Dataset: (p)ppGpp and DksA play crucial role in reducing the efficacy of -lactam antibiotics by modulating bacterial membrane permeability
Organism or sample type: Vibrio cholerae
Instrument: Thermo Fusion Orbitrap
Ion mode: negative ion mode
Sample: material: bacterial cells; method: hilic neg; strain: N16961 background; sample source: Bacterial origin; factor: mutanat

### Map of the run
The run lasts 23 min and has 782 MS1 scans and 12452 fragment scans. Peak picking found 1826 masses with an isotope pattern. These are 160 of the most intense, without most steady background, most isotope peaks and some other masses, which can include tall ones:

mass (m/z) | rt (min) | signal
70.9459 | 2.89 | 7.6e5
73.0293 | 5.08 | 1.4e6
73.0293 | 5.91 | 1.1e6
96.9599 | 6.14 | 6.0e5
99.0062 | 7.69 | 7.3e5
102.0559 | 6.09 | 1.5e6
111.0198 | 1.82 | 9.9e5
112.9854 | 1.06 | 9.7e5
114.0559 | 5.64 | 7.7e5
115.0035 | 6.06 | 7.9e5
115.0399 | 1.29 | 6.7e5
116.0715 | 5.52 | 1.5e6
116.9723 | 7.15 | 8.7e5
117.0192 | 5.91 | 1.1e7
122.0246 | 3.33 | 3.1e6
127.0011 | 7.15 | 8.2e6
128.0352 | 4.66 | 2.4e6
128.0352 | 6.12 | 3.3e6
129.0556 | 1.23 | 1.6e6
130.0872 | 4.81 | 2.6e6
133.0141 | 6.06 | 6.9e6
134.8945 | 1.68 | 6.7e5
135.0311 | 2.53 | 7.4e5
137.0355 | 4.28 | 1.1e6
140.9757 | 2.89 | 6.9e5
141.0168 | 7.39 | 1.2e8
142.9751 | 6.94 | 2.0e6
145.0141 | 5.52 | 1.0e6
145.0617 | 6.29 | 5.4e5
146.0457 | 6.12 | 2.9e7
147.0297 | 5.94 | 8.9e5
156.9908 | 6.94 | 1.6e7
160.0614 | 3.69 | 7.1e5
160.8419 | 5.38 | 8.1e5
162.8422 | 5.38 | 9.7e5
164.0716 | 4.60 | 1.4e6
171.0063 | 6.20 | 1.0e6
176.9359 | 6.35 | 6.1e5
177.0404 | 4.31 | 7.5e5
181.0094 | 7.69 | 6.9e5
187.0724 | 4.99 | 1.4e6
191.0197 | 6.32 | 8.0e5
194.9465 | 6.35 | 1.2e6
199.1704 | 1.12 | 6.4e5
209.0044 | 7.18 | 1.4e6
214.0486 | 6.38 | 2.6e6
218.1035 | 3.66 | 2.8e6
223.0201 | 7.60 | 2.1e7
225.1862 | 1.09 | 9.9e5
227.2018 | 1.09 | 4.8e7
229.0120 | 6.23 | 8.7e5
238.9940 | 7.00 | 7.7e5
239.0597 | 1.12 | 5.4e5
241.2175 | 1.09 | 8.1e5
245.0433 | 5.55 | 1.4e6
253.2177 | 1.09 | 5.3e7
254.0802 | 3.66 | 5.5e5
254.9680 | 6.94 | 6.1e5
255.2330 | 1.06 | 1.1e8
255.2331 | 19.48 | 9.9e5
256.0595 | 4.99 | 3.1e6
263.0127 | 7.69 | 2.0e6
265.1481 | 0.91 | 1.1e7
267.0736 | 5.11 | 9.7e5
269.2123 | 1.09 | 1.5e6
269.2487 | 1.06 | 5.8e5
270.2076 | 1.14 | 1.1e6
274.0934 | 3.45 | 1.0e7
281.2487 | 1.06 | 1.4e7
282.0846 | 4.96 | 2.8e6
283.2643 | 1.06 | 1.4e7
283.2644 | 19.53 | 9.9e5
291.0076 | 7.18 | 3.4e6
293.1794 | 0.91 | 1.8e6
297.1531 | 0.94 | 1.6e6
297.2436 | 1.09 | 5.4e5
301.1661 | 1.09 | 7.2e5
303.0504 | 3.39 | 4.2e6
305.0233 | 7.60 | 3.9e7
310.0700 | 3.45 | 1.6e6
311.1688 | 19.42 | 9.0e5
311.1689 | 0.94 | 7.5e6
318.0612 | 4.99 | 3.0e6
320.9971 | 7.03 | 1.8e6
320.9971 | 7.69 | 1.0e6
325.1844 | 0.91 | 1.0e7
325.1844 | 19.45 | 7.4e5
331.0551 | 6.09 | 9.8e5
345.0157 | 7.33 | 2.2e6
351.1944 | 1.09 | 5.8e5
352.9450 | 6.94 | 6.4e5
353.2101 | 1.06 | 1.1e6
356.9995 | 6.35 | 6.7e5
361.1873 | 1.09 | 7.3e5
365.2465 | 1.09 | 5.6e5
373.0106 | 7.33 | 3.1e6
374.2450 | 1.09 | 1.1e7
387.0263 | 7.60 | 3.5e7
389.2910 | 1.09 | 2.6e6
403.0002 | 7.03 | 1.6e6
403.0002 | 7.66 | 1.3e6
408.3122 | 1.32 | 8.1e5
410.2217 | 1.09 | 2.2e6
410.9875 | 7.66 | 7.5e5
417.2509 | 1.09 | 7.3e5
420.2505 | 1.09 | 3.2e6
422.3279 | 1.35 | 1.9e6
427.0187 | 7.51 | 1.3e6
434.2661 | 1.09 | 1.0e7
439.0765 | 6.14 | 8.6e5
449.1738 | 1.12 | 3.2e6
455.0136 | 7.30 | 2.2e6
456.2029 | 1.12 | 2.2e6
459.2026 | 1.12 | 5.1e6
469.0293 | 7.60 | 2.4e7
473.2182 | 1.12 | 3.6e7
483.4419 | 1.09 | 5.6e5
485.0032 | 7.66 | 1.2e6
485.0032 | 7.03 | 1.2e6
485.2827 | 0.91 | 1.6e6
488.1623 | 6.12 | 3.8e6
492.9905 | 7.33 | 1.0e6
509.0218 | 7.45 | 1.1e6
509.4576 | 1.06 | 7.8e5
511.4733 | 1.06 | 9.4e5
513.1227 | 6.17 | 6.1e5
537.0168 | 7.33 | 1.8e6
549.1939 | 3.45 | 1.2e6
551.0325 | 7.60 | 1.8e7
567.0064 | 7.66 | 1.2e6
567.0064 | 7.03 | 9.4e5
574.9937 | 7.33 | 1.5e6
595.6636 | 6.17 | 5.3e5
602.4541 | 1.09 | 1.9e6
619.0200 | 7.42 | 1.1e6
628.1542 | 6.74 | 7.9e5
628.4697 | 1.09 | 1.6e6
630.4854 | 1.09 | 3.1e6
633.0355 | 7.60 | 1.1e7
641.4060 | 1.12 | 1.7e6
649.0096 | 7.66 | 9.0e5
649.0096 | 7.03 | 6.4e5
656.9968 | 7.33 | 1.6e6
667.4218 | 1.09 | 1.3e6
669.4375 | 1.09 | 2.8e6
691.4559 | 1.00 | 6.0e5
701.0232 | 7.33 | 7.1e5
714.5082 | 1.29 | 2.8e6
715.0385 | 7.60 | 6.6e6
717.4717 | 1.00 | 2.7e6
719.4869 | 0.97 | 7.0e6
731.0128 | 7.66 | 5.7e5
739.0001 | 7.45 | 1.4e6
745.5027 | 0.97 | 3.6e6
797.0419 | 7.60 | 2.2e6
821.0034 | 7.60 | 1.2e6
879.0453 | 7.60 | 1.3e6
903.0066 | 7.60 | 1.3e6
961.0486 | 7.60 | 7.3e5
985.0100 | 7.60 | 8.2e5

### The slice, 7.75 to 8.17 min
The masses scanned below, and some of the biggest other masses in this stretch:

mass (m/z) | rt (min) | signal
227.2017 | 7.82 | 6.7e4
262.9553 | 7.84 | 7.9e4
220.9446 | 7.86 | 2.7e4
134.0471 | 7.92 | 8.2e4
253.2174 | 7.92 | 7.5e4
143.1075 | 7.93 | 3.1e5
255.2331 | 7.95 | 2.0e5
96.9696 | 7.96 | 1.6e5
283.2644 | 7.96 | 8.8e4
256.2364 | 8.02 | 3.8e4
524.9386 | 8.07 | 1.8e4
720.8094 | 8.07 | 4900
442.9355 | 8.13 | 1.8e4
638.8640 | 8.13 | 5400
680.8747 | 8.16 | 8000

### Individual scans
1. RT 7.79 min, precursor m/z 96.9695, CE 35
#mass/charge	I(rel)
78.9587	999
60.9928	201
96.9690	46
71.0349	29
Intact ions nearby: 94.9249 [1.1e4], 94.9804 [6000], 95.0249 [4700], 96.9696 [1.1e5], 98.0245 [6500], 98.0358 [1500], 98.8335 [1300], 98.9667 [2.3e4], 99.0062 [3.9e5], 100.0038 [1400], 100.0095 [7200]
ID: The ion is H2O4P-. Possibly formed in the source. (p = 0.98).
Assigned peaks: 96.9690 = H2O4P- precursor; 78.9587 = O3P- loss of H2O

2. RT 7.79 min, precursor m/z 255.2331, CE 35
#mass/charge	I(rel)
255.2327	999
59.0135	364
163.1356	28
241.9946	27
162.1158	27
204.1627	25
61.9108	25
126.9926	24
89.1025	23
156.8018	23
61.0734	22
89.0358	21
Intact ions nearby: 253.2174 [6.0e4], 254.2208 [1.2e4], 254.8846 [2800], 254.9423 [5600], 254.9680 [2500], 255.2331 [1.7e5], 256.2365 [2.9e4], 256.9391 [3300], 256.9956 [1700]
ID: Likely formula C16H32O2 ([M-H]-, ion C16H31O2-). (p = 0.91).
Assigned peaks: 255.2327 = C16H31O2- precursor; 59.0135 = C2H3O2-

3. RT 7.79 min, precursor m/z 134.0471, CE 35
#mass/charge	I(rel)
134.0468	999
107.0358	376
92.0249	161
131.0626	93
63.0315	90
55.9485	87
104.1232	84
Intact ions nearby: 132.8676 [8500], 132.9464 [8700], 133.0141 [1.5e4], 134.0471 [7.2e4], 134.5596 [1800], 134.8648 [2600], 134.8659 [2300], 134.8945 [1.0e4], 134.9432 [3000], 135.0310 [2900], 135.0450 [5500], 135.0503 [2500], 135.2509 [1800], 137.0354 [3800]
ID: The ion is C5H4N5-. (p = 1.00).
Assigned peaks: 134.0468 = C5H4N5- precursor; 107.0358 = C4H3N4- loss of HCN; 92.0249 = C4H2N3- loss of CH2N2

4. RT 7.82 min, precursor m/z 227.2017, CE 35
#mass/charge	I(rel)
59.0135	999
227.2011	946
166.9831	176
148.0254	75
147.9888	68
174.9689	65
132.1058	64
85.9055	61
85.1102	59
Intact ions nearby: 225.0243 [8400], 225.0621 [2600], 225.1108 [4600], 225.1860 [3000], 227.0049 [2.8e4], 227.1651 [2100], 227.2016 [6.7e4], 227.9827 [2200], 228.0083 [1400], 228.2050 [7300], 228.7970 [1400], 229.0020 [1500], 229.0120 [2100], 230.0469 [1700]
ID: Likely formula C14H28O2 ([M-H]-, ion C14H27O2-). (p = 0.91). Class: Fatty Acyls.
Assigned peaks: 227.2011 = C14H27O2- precursor; 59.0135 = C2H3O2-
Chance of each structure for C14H28O2 [M-H]-: Dodecyl acetate, CCCCCCCCCCCCOC(C)=O 0.11; Myristic acid, CCCCCCCCCCCCCC(=O)O 0.10; none of these 0.79

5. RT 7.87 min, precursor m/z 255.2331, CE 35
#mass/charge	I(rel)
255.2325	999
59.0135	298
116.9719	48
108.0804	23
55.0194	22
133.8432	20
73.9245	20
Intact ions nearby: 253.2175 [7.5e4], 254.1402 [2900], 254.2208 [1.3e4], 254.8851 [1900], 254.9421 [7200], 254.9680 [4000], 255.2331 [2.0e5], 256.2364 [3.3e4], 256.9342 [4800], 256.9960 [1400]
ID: The ion is C16H31O2-. (p = 0.91).
Assigned peaks: 255.2325 = C16H31O2- precursor; 59.0135 = C2H3O2-; 55.0194 = C3H3O-
Chance of each structure for C16H32O2 [M-H]-: tetradecan-2-yl acetate, CCCCCCCCCCCCC(C)OC(C)=O 0.06; Tetradecyl acetate, CCCCCCCCCCCCCCOC(C)=O 0.04; tetradecan-6-yl acetate, CCCCCCCCC(CCCCC)OC(C)=O 0.03; none of these 0.87

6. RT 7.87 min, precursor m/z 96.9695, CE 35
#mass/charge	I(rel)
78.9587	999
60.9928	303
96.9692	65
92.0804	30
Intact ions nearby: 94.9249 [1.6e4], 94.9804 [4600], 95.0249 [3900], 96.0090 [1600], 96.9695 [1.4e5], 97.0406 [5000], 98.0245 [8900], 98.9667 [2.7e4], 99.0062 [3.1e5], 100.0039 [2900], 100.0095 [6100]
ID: The ion is H2O4P-. Possibly formed in the source. (p = 0.97).
Assigned peaks: 96.9692 = H2O4P- precursor; 78.9587 = O3P- loss of H2O

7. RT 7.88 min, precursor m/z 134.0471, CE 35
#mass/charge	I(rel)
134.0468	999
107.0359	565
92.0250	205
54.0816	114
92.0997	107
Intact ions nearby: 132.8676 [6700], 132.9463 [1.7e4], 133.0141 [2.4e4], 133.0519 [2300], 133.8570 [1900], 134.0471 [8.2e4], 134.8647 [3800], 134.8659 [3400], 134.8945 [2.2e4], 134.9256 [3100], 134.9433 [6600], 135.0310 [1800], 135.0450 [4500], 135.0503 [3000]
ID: The ion is C5H4N5-. (p = 1.00).
Assigned peaks: 134.0468 = C5H4N5- precursor; 107.0359 = C4H3N4- loss of HCN; 92.0250 = C4H2N3- loss of CH2N2

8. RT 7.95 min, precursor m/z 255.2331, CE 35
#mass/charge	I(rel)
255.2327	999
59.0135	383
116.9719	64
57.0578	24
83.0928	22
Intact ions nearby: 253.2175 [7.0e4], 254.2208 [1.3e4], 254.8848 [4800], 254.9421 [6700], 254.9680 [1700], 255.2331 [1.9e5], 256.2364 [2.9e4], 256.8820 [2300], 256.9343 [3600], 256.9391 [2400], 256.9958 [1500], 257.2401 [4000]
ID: The ion is C16H31O2-. (p = 0.98).
Assigned peaks: 255.2327 = C16H31O2- precursor; 59.0135 = C2H3O2-
Chance of each structure for C16H32O2 [M-H]-: tetradecan-2-yl acetate, CCCCCCCCCCCCC(C)OC(C)=O 0.05; Tetradecyl acetate, CCCCCCCCCCCCCCOC(C)=O 0.04; tetradecan-6-yl acetate, CCCCCCCCC(CCCCC)OC(C)=O 0.04; tetradecan-7-yl acetate, CCCCCCCC(CCCCCC)OC(C)=O 0.04; none of these 0.83

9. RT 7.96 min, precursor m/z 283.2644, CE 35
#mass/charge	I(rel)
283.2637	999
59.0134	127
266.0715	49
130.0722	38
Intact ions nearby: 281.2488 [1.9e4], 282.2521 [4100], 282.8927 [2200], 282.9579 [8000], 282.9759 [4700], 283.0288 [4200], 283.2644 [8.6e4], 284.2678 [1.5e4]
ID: Likely formula C18H36O2 ([M-H]-, ion C18H35O2-). (p = 0.73).
Assigned peaks: 283.2637 = C18H35O2- precursor; 59.0134 = C2H3O2-
Chance of each structure for C18H36O2 [M-H]-: Palmityl acetate, CCCCCCCCCCCCCCCCOC(C)=O 0.25; none of these 0.75

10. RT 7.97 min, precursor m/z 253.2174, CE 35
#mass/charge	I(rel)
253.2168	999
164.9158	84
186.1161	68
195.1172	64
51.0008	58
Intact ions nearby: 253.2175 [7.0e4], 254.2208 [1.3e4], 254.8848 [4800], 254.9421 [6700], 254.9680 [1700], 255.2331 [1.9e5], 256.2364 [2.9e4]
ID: Tentative composition C16H29O2-. A better scan would help confirm this.

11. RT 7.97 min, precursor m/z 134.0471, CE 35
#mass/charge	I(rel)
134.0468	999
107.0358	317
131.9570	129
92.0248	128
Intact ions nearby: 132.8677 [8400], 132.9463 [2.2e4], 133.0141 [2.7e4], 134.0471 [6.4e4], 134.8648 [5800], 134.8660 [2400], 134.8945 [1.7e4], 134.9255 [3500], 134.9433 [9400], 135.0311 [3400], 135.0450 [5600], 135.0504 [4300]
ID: The ion is C5H4N5-. (p = 1.00).
Assigned peaks: 134.0468 = C5H4N5- precursor; 107.0358 = C4H3N4- loss of HCN; 92.0248 = C4H2N3- loss of CH2N2

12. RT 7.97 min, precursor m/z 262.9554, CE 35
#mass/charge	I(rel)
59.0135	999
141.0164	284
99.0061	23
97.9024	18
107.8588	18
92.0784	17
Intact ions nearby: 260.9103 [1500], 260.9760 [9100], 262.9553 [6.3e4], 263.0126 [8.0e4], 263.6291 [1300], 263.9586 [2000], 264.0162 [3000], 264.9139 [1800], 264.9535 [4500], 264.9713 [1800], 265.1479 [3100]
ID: Probably not a sample metabolite as such: salt cluster ion, C4H6O8ClNa2-. (p = 0.97) The spectrum may be mixed.

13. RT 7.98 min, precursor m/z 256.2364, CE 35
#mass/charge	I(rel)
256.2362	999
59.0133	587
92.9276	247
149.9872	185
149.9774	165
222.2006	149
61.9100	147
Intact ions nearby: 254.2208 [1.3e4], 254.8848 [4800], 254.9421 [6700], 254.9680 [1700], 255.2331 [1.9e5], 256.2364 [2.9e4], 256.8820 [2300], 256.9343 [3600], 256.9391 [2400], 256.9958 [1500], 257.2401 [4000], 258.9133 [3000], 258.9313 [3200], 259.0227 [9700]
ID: The ion is C16H31O2-. The selected precursor is its M+1 isotope peak.

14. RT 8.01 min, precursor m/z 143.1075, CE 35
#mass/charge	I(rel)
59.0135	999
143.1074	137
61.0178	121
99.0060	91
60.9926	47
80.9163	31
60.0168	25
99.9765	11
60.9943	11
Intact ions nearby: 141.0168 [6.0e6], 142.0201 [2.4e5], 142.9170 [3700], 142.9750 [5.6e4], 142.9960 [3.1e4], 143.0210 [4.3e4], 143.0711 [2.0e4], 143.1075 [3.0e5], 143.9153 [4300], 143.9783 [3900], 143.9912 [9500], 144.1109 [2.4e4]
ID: Likely formula C8H16O2 ([M-H]-, ion C8H15O2-). A better scan would help confirm this. (p = 0.73).
Assigned peaks: 143.1074 = C8H15O2- precursor; 59.0135 = C2H3O2- loss of C6H12
Chance of each structure for C8H16O2 [M-H]-: octanoate, CCCCCCCC(=O)O 0.27; Hexyl acetate, CCCCCCOC(C)=O 0.03; none of these 0.70

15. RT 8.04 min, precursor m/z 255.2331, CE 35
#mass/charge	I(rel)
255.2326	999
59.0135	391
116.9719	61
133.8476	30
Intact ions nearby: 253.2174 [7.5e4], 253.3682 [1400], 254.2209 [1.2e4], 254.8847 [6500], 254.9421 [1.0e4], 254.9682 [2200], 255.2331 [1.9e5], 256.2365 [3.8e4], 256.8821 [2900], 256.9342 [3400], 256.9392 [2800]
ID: Likely formula C16H32O2 ([M-H]-, ion C16H31O2-). (p = 0.71).
Assigned peaks: 255.2326 = C16H31O2- precursor; 59.0135 = C2H3O2-
Chance of each structure for C16H32O2 [M-H]-: tetradecan-2-yl acetate, CCCCCCCCCCCCC(C)OC(C)=O 0.09; Tetradecyl acetate, CCCCCCCCCCCCCCOC(C)=O 0.08; tetradecan-6-yl acetate, CCCCCCCCC(CCCCC)OC(C)=O 0.06; tetradecan-7-yl acetate, CCCCCCCC(CCCCCC)OC(C)=O 0.06; none of these 0.71

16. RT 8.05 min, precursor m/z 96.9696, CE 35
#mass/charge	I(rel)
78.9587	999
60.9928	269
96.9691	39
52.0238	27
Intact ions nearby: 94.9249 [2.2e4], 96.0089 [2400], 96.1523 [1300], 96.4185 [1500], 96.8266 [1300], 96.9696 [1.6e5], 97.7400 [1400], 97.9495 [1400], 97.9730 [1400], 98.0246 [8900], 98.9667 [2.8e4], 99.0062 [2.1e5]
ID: The ion is H2O4P-. Possibly formed in the source. (p = 0.94).
Assigned peaks: 96.9691 = H2O4P- precursor; 78.9587 = O3P- loss of H2O

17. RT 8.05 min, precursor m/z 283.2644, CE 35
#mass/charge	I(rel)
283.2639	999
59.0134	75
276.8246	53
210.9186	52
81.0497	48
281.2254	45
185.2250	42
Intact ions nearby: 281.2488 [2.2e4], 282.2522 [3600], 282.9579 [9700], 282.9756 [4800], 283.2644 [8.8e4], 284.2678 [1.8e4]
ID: The ion is C18H35O2-.

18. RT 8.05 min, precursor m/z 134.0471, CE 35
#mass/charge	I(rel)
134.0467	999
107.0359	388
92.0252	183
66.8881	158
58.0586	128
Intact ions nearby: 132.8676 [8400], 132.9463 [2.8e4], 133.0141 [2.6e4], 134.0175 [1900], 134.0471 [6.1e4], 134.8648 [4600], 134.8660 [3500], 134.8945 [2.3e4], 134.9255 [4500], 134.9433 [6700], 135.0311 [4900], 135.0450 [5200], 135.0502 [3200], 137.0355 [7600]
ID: The ion is C5H4N5-. (p = 0.97).
Assigned peaks: 134.0467 = C5H4N5- precursor; 107.0359 = C4H3N4- loss of HCN; 92.0252 = C4H2N3- loss of CH2N2

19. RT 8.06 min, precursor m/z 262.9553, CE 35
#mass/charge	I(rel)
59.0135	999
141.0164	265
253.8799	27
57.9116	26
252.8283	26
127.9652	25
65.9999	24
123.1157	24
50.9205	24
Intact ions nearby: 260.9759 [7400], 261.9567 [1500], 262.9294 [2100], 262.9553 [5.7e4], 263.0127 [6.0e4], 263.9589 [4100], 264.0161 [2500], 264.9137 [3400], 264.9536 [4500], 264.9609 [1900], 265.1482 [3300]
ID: Probably not a sample metabolite as such: salt cluster ion, C4H4O6ClF3Na-. A better scan would help confirm this. (p = 0.95) The spectrum may be mixed.

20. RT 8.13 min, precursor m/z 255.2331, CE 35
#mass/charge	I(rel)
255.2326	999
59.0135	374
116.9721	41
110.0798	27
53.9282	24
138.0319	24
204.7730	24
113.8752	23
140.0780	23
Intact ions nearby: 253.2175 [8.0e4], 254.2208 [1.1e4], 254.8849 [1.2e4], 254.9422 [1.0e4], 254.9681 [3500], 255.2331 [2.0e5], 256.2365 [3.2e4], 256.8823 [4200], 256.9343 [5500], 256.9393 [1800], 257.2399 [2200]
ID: The ion is C16H31O2-. (p = 0.99).
Assigned peaks: 255.2326 = C16H31O2- precursor; 59.0135 = C2H3O2-
Chance of each structure for C16H32O2 [M-H]-: Tetradecyl acetate, CCCCCCCCCCCCCCOC(C)=O 0.08; tetradecan-2-yl acetate, CCCCCCCCCCCCC(C)OC(C)=O 0.03; none of these 0.89

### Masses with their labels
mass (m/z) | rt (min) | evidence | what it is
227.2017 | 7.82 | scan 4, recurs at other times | probably C14H28O2 [M-H]- (perhaps background, or a peak's tail)
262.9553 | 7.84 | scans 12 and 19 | probably a salt cluster ion
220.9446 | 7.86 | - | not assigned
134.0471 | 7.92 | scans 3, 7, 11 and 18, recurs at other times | C5H4N5- (perhaps background, or a peak's tail)
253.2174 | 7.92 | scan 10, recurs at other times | tentatively C16H29O2- (perhaps background, or a peak's tail)
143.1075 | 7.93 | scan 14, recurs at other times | probably C8H16O2 [M-H]- (perhaps background, or a peak's tail)
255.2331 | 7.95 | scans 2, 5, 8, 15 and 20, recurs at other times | probably C16H32O2 [M-H]- (perhaps background, or a peak's tail)
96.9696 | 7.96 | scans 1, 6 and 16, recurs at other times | probably H2O4P- (perhaps background, or a peak's tail)
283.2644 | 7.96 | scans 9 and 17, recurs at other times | probably C18H36O2 [M-H]- (perhaps background, or a peak's tail)
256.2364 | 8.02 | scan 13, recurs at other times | perhaps an isotope peak of C16H31O2- (perhaps background, or a peak's tail)
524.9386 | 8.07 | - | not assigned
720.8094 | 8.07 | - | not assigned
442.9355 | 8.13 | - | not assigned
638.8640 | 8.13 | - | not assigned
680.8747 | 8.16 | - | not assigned